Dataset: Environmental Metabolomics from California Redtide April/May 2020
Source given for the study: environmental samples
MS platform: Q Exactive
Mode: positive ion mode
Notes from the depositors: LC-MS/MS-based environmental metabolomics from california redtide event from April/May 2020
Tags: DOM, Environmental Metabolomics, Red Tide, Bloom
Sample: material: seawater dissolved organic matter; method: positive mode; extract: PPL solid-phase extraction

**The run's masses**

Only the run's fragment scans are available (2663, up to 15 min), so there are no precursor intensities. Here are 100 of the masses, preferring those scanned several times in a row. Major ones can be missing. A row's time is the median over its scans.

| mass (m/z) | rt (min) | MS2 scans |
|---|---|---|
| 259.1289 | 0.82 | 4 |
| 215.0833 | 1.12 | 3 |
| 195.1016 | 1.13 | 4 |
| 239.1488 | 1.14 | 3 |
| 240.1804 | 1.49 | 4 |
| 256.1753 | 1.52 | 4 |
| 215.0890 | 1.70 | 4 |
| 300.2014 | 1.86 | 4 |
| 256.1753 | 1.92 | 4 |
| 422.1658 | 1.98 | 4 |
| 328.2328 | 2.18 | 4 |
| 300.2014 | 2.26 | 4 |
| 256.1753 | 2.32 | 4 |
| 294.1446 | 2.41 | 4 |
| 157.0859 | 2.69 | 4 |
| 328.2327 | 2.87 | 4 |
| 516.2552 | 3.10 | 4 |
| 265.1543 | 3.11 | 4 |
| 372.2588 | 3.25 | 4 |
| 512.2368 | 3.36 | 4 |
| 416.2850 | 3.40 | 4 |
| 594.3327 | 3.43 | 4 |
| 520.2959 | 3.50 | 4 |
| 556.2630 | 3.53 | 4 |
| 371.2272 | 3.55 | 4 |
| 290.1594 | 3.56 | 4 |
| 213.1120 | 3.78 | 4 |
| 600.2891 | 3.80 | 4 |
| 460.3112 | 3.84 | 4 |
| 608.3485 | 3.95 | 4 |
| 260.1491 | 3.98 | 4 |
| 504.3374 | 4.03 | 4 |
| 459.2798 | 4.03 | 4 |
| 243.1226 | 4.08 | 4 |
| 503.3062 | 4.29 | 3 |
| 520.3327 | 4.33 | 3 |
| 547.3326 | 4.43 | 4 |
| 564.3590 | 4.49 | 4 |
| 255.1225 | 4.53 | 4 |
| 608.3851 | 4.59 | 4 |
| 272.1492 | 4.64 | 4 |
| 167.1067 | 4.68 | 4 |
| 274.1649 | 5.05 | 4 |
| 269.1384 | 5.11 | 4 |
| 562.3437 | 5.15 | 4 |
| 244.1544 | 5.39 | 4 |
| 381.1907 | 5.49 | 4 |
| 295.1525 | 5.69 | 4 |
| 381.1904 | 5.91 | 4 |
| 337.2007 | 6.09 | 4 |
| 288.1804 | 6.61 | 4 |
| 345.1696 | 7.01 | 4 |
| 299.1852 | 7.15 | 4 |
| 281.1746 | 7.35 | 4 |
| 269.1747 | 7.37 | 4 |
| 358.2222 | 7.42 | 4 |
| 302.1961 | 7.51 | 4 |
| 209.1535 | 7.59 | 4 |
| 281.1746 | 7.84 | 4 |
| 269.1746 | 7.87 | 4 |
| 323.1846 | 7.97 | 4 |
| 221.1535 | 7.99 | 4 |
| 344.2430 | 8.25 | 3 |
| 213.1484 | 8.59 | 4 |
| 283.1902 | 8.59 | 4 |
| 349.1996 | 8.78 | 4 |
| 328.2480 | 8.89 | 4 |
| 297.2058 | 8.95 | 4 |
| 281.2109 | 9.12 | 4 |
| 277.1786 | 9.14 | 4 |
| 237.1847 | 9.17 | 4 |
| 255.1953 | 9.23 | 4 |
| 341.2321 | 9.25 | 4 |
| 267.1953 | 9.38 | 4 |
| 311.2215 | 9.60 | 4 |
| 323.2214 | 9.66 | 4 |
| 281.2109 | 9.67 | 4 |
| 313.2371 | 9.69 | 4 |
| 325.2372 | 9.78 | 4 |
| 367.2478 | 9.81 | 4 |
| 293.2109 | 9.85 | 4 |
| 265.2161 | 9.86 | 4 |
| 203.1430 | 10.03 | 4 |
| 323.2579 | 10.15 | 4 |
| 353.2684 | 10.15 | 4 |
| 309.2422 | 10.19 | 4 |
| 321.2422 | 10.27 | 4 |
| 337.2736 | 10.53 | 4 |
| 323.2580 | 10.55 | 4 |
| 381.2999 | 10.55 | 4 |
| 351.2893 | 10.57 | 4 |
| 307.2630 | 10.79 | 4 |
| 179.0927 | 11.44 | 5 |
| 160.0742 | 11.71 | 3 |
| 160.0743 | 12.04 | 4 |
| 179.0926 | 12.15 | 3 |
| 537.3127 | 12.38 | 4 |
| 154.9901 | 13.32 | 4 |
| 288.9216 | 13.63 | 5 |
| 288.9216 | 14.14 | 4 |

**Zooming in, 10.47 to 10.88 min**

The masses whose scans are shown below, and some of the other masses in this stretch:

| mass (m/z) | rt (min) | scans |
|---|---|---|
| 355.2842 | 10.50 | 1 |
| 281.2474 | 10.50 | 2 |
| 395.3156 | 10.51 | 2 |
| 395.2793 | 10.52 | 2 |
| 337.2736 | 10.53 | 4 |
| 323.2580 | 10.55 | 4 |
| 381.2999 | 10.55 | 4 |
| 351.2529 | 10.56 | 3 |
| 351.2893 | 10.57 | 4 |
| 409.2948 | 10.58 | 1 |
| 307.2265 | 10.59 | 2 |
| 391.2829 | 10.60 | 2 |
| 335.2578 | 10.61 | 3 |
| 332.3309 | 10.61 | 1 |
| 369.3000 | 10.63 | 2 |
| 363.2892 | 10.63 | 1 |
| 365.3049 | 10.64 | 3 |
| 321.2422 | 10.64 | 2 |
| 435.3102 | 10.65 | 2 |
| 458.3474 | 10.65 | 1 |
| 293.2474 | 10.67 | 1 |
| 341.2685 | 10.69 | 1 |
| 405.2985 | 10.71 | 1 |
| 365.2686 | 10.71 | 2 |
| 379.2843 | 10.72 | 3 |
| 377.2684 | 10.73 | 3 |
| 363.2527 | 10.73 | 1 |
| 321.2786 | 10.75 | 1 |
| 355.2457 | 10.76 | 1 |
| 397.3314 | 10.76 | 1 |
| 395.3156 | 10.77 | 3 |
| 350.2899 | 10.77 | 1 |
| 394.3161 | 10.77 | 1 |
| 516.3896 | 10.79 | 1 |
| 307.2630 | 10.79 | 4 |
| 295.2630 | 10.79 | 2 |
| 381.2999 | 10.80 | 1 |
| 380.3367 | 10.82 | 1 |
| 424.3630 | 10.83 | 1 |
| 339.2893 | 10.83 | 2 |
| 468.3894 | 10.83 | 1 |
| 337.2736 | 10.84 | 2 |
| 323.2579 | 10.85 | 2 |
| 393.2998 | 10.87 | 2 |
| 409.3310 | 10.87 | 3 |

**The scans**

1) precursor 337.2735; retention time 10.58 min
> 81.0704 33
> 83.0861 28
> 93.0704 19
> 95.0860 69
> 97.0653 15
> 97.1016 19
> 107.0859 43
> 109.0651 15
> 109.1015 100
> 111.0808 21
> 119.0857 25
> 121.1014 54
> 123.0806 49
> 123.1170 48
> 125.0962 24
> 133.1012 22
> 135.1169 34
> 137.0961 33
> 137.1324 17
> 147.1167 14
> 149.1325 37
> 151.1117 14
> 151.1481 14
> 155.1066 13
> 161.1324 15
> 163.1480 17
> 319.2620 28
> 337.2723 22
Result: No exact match. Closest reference: MG 16:1 ([M+H-H2O]+ 311.2581), shifted by +26.0157 (+C2H2). That gives C21H37O3+. Likely change: C2H2 more (two carbons and a double bond). The link is tentative.
Annotated peaks:
81.0704 C6H9+
83.0861 C6H11+
93.0704 C7H9+
95.0860 C7H11+
97.0653 C6H9O+
97.1016 C7H13+
107.0859 C8H11+
109.0651 C7H9O+
109.1015 C8H13+
111.0808 C7H11O+
119.0857 C9H11+
123.1170 C9H15+
125.0962 C8H13O+
137.1324 C10H17+
147.1167 C11H15+
149.1325 C11H17+
151.1117 C10H15O+
151.1481 C11H19+
155.1066 C9H15O2+
161.1324 C12H17+
163.1480 C12H19+
337.2723 C21H37O3+ precursor

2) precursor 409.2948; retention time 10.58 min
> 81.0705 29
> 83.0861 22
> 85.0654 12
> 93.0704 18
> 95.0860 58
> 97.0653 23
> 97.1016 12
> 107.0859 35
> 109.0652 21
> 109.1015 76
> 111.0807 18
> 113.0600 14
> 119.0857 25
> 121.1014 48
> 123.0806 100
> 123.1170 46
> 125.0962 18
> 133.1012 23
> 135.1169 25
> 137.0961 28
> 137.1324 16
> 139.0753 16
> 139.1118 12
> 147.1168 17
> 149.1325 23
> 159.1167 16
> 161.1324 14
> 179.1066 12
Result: The ion is C24H41O5+.
Annotated peaks:
81.0705 C6H9+
83.0861 C6H11+
85.0654 C5H9O+
93.0704 C7H9+
95.0860 C7H11+
97.0653 C6H9O+
97.1016 C7H13+
107.0859 C8H11+
109.0652 C7H9O+
109.1015 C8H13+
111.0807 C7H11O+
113.0600 C6H9O2+
119.0857 C9H11+
123.1170 C9H15+
125.0962 C8H13O+
137.1324 C10H17+
139.0753 C8H11O2+
139.1118 C9H15O+
147.1168 C11H15+
149.1325 C11H17+
159.1167 C12H15+
161.1324 C12H17+
179.1066 C11H15O2+

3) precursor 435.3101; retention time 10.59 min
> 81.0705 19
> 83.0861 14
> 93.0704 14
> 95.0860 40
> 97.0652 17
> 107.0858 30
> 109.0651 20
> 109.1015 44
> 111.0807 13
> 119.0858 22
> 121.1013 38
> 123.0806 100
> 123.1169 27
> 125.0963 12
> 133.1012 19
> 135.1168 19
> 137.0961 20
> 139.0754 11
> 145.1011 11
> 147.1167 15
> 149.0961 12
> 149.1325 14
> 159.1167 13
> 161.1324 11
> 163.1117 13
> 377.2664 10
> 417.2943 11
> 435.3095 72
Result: Ion formula probably C26H43O5+.
Annotated peaks:
81.0705 C6H9+
83.0861 C6H11+
93.0704 C7H9+
95.0860 C7H11+
97.0652 C6H9O+
107.0858 C8H11+
109.0651 C7H9O+
109.1015 C8H13+
111.0807 C7H11O+
119.0858 C9H11+
123.1169 C9H15+
125.0963 C8H13O+
139.0754 C8H11O2+
145.1011 C11H13+
147.1167 C11H15+
149.1325 C11H17+
159.1167 C12H15+
161.1324 C12H17+
163.1117 C11H15O+
435.3095 C26H43O5+ precursor

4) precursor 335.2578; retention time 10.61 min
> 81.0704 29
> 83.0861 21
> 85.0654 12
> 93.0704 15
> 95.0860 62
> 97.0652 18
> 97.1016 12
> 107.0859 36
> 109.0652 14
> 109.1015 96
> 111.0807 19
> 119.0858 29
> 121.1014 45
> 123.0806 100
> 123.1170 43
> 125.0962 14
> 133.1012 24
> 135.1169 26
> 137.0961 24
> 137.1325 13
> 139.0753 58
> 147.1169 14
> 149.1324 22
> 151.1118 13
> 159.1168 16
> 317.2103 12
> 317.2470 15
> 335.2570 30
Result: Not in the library, but it fragments like FA 18:3 offset by +56.0262 = +C3H4O. Formula C21H34O3, [M+H]+. Treat the relationship as a lead only.
Annotated peaks:
81.0704 C6H9+
83.0861 C6H11+
93.0704 C7H9+
95.0860 C7H11+
97.0652 C6H9O+
97.1016 C7H13+
107.0859 C8H11+
109.0652 C7H9O+
109.1015 C8H13+
111.0807 C7H11O+
119.0858 C9H11+
123.1170 C9H15+
125.0962 C8H13O+
137.1325 C10H17+
147.1169 C11H15+
149.1324 C11H17+
151.1118 C10H15O+
159.1168 C12H15+
335.2570 C21H35O3+ precursor

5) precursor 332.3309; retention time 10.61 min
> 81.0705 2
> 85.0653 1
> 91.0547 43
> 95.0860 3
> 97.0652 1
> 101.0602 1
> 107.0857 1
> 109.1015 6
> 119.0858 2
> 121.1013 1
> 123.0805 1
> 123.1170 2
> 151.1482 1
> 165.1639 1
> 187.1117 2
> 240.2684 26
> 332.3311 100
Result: [M]+ of C23H42N: Benzyl-dimethyl-tetradecylammonium, CCCCCCCCCCCCCC[N+](C)(C)Cc1ccccc1, or an isomer much like it.
Annotated peaks:
91.0547 C7H7+
95.0860 C7H11+
109.1015 C8H13+
119.0858 C9H11+
123.1170 C9H15+
240.2684 C16H34N+ loss of C7H8
332.3311 C23H42N+ precursor

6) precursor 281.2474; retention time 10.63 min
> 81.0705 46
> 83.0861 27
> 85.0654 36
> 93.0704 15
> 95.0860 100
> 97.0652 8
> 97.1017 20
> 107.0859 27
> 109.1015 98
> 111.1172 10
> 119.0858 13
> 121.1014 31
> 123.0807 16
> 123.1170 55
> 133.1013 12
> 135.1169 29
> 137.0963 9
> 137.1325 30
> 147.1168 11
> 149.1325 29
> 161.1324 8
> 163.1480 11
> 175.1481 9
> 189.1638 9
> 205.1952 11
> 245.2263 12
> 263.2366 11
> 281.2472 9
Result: The ion is C18H33O2+. Class: Fatty Acyls.
Annotated peaks:
81.0705 C6H9+
83.0861 C6H11+
85.0654 C5H9O+
93.0704 C7H9+
95.0860 C7H11+
97.0652 C6H9O+
97.1017 C7H13+
107.0859 C8H11+
109.1015 C8H13+
111.1172 C8H15+
119.0858 C9H11+
123.1170 C9H15+
137.1325 C10H17+
147.1168 C11H15+
149.1325 C11H17+
163.1480 C12H19+
205.1952 C15H25+ loss of C3H8O2
245.2263 C18H29+ loss of 2 H2O
281.2472 C18H33O2+ precursor

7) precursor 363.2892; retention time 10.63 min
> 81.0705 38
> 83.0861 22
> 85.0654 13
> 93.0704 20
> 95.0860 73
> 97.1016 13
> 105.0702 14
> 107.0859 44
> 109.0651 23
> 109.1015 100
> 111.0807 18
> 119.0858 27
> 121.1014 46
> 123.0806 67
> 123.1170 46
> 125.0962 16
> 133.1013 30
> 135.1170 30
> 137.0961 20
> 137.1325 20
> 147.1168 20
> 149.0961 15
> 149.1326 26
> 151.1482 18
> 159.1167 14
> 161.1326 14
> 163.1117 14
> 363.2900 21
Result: The ion is C23H39O3+.
Annotated peaks:
81.0705 C6H9+
83.0861 C6H11+
85.0654 C5H9O+
93.0704 C7H9+
95.0860 C7H11+
97.1016 C7H13+
105.0702 C8H9+
107.0859 C8H11+
109.0651 C7H9O+
109.1015 C8H13+
111.0807 C7H11O+
119.0858 C9H11+
123.1170 C9H15+
125.0962 C8H13O+
137.1325 C10H17+
147.1168 C11H15+
149.1326 C11H17+
151.1482 C11H19+
159.1167 C12H15+
161.1326 C12H17+
163.1117 C11H15O+
363.2900 C23H39O3+ precursor

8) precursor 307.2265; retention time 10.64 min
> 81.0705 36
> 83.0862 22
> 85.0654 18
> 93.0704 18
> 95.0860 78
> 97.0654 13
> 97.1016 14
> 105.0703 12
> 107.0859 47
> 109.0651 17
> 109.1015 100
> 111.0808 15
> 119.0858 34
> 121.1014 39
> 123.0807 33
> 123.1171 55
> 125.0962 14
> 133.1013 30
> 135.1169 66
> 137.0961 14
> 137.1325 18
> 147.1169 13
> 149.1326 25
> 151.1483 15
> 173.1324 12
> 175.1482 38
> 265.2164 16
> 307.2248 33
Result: The ion is C19H31O3+.
Annotated peaks:
81.0705 C6H9+
83.0862 C6H11+
85.0654 C5H9O+
93.0704 C7H9+
95.0860 C7H11+
97.0654 C6H9O+
97.1016 C7H13+
105.0703 C8H9+
107.0859 C8H11+
109.0651 C7H9O+
109.1015 C8H13+
111.0808 C7H11O+
119.0858 C9H11+
123.1171 C9H15+
125.0962 C8H13O+
137.1325 C10H17+
147.1169 C11H15+
149.1326 C11H17+
151.1483 C11H19+
173.1324 C13H17+
175.1482 C13H19+
265.2164 C17H29O2+ loss of C2H2O
307.2248 C19H31O3+ precursor

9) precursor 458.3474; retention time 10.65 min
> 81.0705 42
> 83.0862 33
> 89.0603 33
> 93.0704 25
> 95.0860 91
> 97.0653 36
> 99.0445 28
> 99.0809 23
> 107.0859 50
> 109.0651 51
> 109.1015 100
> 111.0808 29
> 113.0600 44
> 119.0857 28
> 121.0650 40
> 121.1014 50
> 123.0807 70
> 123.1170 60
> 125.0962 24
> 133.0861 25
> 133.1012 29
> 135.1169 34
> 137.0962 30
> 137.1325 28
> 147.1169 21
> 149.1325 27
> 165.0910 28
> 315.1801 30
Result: Likely formula C25H44O6 ([M+NH4]+, ion C25H48NO6+).
Annotated peaks:
81.0705 C6H9+
83.0862 C6H11+
93.0704 C7H9+
95.0860 C7H11+
97.0653 C6H9O+
99.0445 C5H7O2+
99.0809 C6H11O+
107.0859 C8H11+
109.0651 C7H9O+
109.1015 C8H13+
111.0808 C7H11O+
113.0600 C6H9O2+
119.0857 C9H11+
121.0650 C8H9O+
123.1170 C9H15+
125.0962 C8H13O+
137.1325 C10H17+
147.1169 C11H15+
149.1325 C11H17+
165.0910 C10H13O2+

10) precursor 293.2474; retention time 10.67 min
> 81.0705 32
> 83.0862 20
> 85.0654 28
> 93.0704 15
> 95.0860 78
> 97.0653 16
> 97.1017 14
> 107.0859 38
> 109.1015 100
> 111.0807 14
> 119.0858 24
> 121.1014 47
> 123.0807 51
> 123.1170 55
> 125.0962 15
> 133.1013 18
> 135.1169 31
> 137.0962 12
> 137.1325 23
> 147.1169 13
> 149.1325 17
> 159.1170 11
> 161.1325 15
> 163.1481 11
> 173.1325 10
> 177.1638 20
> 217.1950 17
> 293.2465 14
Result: Likely formula C19H32O2 ([M+H]+, ion C19H33O2+). Class: Fatty Acyls.
Annotated peaks:
81.0705 C6H9+
83.0862 C6H11+
85.0654 C5H9O+
93.0704 C7H9+
95.0860 C7H11+
97.0653 C6H9O+
97.1017 C7H13+
107.0859 C8H11+
109.1015 C8H13+
111.0807 C7H11O+
119.0858 C9H11+
123.1170 C9H15+
125.0962 C8H13O+
137.1325 C10H17+
147.1169 C11H15+
149.1325 C11H17+
159.1170 C12H15+
161.1325 C12H17+
163.1481 C12H19+
177.1638 C13H21+
217.1950 C16H25+ loss of C3H8O2
293.2465 C19H33O2+ precursor

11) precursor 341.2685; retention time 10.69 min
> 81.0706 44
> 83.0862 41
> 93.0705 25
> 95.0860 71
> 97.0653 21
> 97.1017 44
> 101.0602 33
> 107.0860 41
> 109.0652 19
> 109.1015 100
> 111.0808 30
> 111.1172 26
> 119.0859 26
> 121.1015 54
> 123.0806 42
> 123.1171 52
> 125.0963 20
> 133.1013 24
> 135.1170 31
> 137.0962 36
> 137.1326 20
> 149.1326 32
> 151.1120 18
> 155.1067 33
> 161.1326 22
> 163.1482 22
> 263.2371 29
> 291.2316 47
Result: The ion is C20H37O4+.
Annotated peaks:
81.0706 C6H9+
83.0862 C6H11+
93.0705 C7H9+
95.0860 C7H11+
97.0653 C6H9O+
97.1017 C7H13+
101.0602 C5H9O2+
107.0860 C8H11+
109.0652 C7H9O+
109.1015 C8H13+
111.0808 C7H11O+
111.1172 C8H15+
119.0859 C9H11+
123.1171 C9H15+
125.0963 C8H13O+
137.1326 C10H17+
149.1326 C11H17+
151.1120 C10H15O+
155.1067 C9H15O2+
161.1326 C12H17+
163.1482 C12H19+
263.2371 C18H31O+ loss of C2H6O3

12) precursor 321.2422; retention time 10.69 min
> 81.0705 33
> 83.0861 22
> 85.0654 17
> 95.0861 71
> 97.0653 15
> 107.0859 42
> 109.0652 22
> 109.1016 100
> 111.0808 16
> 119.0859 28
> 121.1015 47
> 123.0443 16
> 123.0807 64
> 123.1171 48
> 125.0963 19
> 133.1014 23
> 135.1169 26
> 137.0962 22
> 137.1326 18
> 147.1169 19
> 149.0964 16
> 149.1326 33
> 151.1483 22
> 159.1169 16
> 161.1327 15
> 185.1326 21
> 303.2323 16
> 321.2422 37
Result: The ion is C20H33O3+.
Annotated peaks:
81.0705 C6H9+
83.0861 C6H11+
85.0654 C5H9O+
95.0861 C7H11+
97.0653 C6H9O+
107.0859 C8H11+
109.0652 C7H9O+
109.1016 C8H13+
111.0808 C7H11O+
119.0859 C9H11+
123.0443 C7H7O2+
123.1171 C9H15+
125.0963 C8H13O+
137.1326 C10H17+
147.1169 C11H15+
149.1326 C11H17+
151.1483 C11H19+
159.1169 C12H15+
161.1327 C12H17+
303.2323 C20H31O2+ loss of H2O
321.2422 C20H33O3+ precursor

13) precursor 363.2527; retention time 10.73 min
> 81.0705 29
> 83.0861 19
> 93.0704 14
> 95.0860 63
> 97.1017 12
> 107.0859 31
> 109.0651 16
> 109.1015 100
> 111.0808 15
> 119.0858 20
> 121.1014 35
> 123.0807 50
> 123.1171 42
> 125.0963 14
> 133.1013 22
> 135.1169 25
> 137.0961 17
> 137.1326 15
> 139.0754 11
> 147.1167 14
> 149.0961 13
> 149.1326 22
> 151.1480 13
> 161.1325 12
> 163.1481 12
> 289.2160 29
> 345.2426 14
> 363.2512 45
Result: The ion is C22H35O4+.
Annotated peaks:
81.0705 C6H9+
83.0861 C6H11+
93.0704 C7H9+
95.0860 C7H11+
97.1017 C7H13+
107.0859 C8H11+
109.0651 C7H9O+
109.1015 C8H13+
111.0808 C7H11O+
119.0858 C9H11+
123.1171 C9H15+
125.0963 C8H13O+
137.1326 C10H17+
139.0754 C8H11O2+
147.1167 C11H15+
149.1326 C11H17+
151.1480 C11H19+
161.1325 C12H17+
163.1481 C12H19+
345.2426 C22H33O3+ loss of H2O
363.2512 C22H35O4+ precursor

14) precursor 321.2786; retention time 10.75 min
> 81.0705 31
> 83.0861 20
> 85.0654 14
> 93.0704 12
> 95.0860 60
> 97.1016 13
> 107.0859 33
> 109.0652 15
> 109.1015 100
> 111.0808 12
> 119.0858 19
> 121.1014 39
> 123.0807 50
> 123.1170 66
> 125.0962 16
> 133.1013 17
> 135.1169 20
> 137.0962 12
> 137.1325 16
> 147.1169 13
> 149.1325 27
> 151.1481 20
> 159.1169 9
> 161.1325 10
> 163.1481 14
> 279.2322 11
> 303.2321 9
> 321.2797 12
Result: The ion is C21H37O2+.
Annotated peaks:
81.0705 C6H9+
83.0861 C6H11+
85.0654 C5H9O+
93.0704 C7H9+
95.0860 C7H11+
97.1016 C7H13+
107.0859 C8H11+
109.0652 C7H9O+
109.1015 C8H13+
111.0808 C7H11O+
119.0858 C9H11+
123.1170 C9H15+
125.0962 C8H13O+
137.1325 C10H17+
147.1169 C11H15+
149.1325 C11H17+
151.1481 C11H19+
159.1169 C12H15+
161.1325 C12H17+
163.1481 C12H19+
279.2322 C18H31O2+ loss of C3H6
321.2797 C21H37O2+ precursor

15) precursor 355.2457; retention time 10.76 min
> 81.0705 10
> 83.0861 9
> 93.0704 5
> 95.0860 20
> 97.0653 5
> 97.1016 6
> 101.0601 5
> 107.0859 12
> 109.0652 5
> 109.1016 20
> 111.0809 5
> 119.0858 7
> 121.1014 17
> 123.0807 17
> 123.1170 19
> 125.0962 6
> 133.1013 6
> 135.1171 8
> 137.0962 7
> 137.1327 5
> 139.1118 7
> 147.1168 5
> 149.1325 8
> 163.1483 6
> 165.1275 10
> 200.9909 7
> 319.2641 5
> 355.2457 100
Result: Likely formula C18H36O5 ([M+Na]+, ion C18H36NaO5+). This ion alone may not settle the call.
Annotated peaks:
81.0705 C6H9+
83.0861 C6H11+
93.0704 C7H9+
95.0860 C7H11+
97.0653 C6H9O+
97.1016 C7H13+
101.0601 C5H9O2+
107.0859 C8H11+
109.0652 C7H9O+
109.1016 C8H13+
111.0809 C7H11O+
119.0858 C9H11+
123.1170 C9H15+
125.0962 C8H13O+
137.1327 C10H17+
139.1118 C9H15O+
147.1168 C11H15+
149.1325 C11H17+
163.1483 C12H19+
165.1275 C11H17O+
355.2457 C18H36NaO5+ precursor

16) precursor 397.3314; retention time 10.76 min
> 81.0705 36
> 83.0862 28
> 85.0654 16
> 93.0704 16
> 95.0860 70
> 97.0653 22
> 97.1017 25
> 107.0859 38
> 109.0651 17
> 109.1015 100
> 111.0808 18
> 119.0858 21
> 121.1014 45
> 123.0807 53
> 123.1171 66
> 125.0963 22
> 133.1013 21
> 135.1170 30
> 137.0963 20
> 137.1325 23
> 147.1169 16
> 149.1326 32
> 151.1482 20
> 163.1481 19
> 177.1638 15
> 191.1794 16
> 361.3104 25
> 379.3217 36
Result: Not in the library, but it fragments like FA 20:2 offset by +88.0524 = +C4H8O2. Likely C24H44O4, observed as [M+H]+. The scaffold is a hypothesis.
Annotated peaks:
81.0705 C6H9+
83.0862 C6H11+
85.0654 C5H9O+
93.0704 C7H9+
95.0860 C7H11+
97.0653 C6H9O+
97.1017 C7H13+
107.0859 C8H11+
109.0651 C7H9O+
109.1015 C8H13+
111.0808 C7H11O+
119.0858 C9H11+
123.1171 C9H15+
137.1325 C10H17+
147.1169 C11H15+
149.1326 C11H17+
151.1482 C11H19+
163.1481 C12H19+
177.1638 C13H21+
191.1794 C14H23+
361.3104 C24H41O2+ loss of 2 H2O
379.3217 C24H43O3+ loss of H2O

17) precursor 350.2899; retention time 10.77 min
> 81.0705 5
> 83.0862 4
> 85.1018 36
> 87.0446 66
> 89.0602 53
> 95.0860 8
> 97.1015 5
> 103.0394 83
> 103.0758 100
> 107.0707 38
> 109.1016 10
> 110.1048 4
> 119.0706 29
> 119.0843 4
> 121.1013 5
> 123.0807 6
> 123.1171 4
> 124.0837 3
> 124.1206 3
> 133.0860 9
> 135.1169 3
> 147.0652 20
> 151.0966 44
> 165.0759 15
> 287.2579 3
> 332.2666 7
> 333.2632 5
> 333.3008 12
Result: Comes out with scan 15, and the two masses fit one molecule, C18H36O5, as [M+Na]+ there and [M+NH4]+ here. That would make the ion C18H40NO5+.
Annotated peaks:
81.0705 C6H9+
85.1018 C6H13+
87.0446 C4H7O2+
95.0860 C7H11+
97.1015 C7H13+
103.0394 C4H7O3+
103.0758 C5H11O2+
107.0707 C4H11O3+
109.1016 C8H13+
119.0706 C5H11O3+
123.1171 C9H15+
147.0652 C6H11O4+
151.0966 C6H15O4+
165.0759 C6H13O5+

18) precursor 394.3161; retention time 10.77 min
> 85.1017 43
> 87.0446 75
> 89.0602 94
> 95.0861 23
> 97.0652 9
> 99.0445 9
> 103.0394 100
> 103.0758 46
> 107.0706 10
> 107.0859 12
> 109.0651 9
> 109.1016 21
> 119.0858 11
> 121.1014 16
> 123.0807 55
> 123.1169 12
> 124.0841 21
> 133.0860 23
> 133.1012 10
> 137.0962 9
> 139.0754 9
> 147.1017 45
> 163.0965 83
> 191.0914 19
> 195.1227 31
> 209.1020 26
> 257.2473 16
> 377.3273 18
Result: Likely formula C20H40O6 ([M+NH4]+, ion C20H44NO6+).
Possible structures for C20H40O6 [M+NH4]+ (probability):
2-[2-[2-(2-dodecoxyethoxy)ethoxy]ethoxy]acetic acid, CCCCCCCCCCCCOCCOCCOCCOCC(=O)O: 0.37
none of these: 0.63
Annotated peaks:
85.1017 C6H13+
87.0446 C4H7O2+
89.0602 C4H9O2+
95.0861 C7H11+
97.0652 C6H9O+
99.0445 C5H7O2+
103.0394 C4H7O3+
103.0758 C5H11O2+
107.0706 C4H11O3+
107.0859 C8H11+
109.0651 C7H9O+
109.1016 C8H13+
119.0858 C9H11+
123.1169 C9H15+
139.0754 C8H11O2+
147.1017 C7H15O3+
163.0965 C7H15O4+
191.0914 C8H15O5+
195.1227 C8H19O5+
209.1020 C8H17O6+

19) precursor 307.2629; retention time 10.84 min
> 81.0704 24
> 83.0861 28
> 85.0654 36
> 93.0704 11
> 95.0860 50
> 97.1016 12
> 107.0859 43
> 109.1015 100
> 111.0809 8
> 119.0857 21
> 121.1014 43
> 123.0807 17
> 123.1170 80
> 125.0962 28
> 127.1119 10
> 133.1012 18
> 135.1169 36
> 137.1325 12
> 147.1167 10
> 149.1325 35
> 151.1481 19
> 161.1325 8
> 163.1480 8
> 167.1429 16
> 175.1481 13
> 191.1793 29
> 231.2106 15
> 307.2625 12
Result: Likely formula C20H34O2 ([M+H]+, ion C20H35O2+).
Annotated peaks:
81.0704 C6H9+
83.0861 C6H11+
85.0654 C5H9O+
93.0704 C7H9+
95.0860 C7H11+
97.1016 C7H13+
107.0859 C8H11+
109.1015 C8H13+
111.0809 C7H11O+
119.0857 C9H11+
123.1170 C9H15+
125.0962 C8H13O+
127.1119 C8H15O+
137.1325 C10H17+
147.1167 C11H15+
149.1325 C11H17+
151.1481 C11H19+
161.1325 C12H17+
163.1480 C12H19+
167.1429 C11H19O+
175.1481 C13H19+
191.1793 C14H23+
231.2106 C17H27+ loss of C3H8O2
307.2625 C20H35O2+ precursor

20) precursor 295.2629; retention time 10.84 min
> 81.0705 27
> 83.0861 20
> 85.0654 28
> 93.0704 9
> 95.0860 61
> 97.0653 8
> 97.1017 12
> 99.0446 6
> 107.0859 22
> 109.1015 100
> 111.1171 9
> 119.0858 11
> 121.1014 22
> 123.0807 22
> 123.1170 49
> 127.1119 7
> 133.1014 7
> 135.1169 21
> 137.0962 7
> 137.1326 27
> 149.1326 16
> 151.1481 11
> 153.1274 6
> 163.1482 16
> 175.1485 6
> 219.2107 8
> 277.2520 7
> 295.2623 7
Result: Likely formula C19H34O2 ([M+H]+, ion C19H35O2+).
Annotated peaks:
81.0705 C6H9+
83.0861 C6H11+
85.0654 C5H9O+
93.0704 C7H9+
95.0860 C7H11+
97.0653 C6H9O+
97.1017 C7H13+
99.0446 C5H7O2+
107.0859 C8H11+
109.1015 C8H13+
111.1171 C8H15+
119.0858 C9H11+
123.1170 C9H15+
127.1119 C8H15O+
137.1326 C10H17+
149.1326 C11H17+
151.1481 C11H19+
153.1274 C10H17O+
163.1482 C12H19+
219.2107 C16H27+ loss of C3H8O2
295.2623 C19H35O2+ precursor

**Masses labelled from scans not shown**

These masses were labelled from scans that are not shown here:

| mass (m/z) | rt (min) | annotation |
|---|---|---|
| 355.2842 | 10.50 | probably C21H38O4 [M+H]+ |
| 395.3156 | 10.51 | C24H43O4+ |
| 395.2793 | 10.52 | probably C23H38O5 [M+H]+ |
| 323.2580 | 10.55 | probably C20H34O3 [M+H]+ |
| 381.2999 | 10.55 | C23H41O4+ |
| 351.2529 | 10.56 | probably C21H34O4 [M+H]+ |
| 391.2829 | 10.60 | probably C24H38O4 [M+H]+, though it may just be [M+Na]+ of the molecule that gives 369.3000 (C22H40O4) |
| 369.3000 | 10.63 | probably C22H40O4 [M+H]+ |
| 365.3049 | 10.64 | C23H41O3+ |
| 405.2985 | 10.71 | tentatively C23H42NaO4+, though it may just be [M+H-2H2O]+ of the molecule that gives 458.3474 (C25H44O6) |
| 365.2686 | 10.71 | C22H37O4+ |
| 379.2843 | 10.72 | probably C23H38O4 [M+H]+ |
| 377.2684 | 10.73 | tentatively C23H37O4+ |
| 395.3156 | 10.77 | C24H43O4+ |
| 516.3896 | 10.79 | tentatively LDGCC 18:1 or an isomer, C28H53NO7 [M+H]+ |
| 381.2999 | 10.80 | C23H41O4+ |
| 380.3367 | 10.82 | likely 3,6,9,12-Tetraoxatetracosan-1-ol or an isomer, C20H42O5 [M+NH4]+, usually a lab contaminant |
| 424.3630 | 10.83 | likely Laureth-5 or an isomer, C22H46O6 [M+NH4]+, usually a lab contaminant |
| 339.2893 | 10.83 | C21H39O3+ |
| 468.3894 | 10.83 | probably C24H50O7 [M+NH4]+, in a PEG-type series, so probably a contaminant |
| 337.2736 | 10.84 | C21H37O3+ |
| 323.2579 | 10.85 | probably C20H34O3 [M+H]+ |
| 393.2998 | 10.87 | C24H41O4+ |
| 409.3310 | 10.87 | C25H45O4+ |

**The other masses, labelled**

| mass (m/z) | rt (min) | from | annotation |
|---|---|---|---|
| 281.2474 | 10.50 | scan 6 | C18H33O2+ |
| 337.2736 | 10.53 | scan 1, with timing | probably [M+H-H2O]+ of the molecule that gives 355.2842 (C21H38O4) |
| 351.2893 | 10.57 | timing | probably [M+H-H2O]+ of the molecule that gives 369.3000 (C22H40O4) |
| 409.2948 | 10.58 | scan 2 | C24H41O5+ |
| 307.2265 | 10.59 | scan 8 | C19H31O3+ |
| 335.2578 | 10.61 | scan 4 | probably C21H34O3 [M+H]+ |
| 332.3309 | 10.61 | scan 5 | Benzyl-dimethyl-tetradecylammonium or an isomer, C23H42N [M]+, usually a lab contaminant |
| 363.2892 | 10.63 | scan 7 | C23H39O3+ |
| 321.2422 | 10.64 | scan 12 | C20H33O3+ |
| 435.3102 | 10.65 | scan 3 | tentatively C26H43O5+ |
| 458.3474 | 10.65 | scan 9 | probably C25H44O6 [M+NH4]+ |
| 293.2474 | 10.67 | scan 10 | probably C19H32O2 [M+H]+ |
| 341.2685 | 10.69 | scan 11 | C20H37O4+, in a PEG-type series, so probably a contaminant |
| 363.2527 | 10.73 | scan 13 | C22H35O4+ |
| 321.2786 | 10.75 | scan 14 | C21H37O2+ |
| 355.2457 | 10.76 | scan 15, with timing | probably [M+Na]+ of the molecule that gives 350.2899 (C18H36O5) |
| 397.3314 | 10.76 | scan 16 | probably C24H44O4 [M+H]+ |
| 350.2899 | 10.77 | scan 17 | probably C18H36O5 [M+NH4]+ |
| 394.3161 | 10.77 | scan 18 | probably C20H40O6 [M+NH4]+ |
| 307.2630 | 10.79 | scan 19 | probably C20H34O2 [M+H]+ |
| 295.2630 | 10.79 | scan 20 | probably C19H34O2 [M+H]+ |

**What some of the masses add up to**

- At 10.50 min, 2 masses probably come from one molecule, C21H38O4: 355.2842 [M+H]+ and 337.2736 [M+H-H2O]+.
- At 10.63 min, 2 masses probably come from one molecule, C22H40O4: 369.3000 [M+H]+ and 351.2893 [M+H-H2O]+.
- At 10.77 min, 2 masses probably come from one molecule, C18H36O5: 350.2899 [M+NH4]+ and 355.2457 [M+Na]+.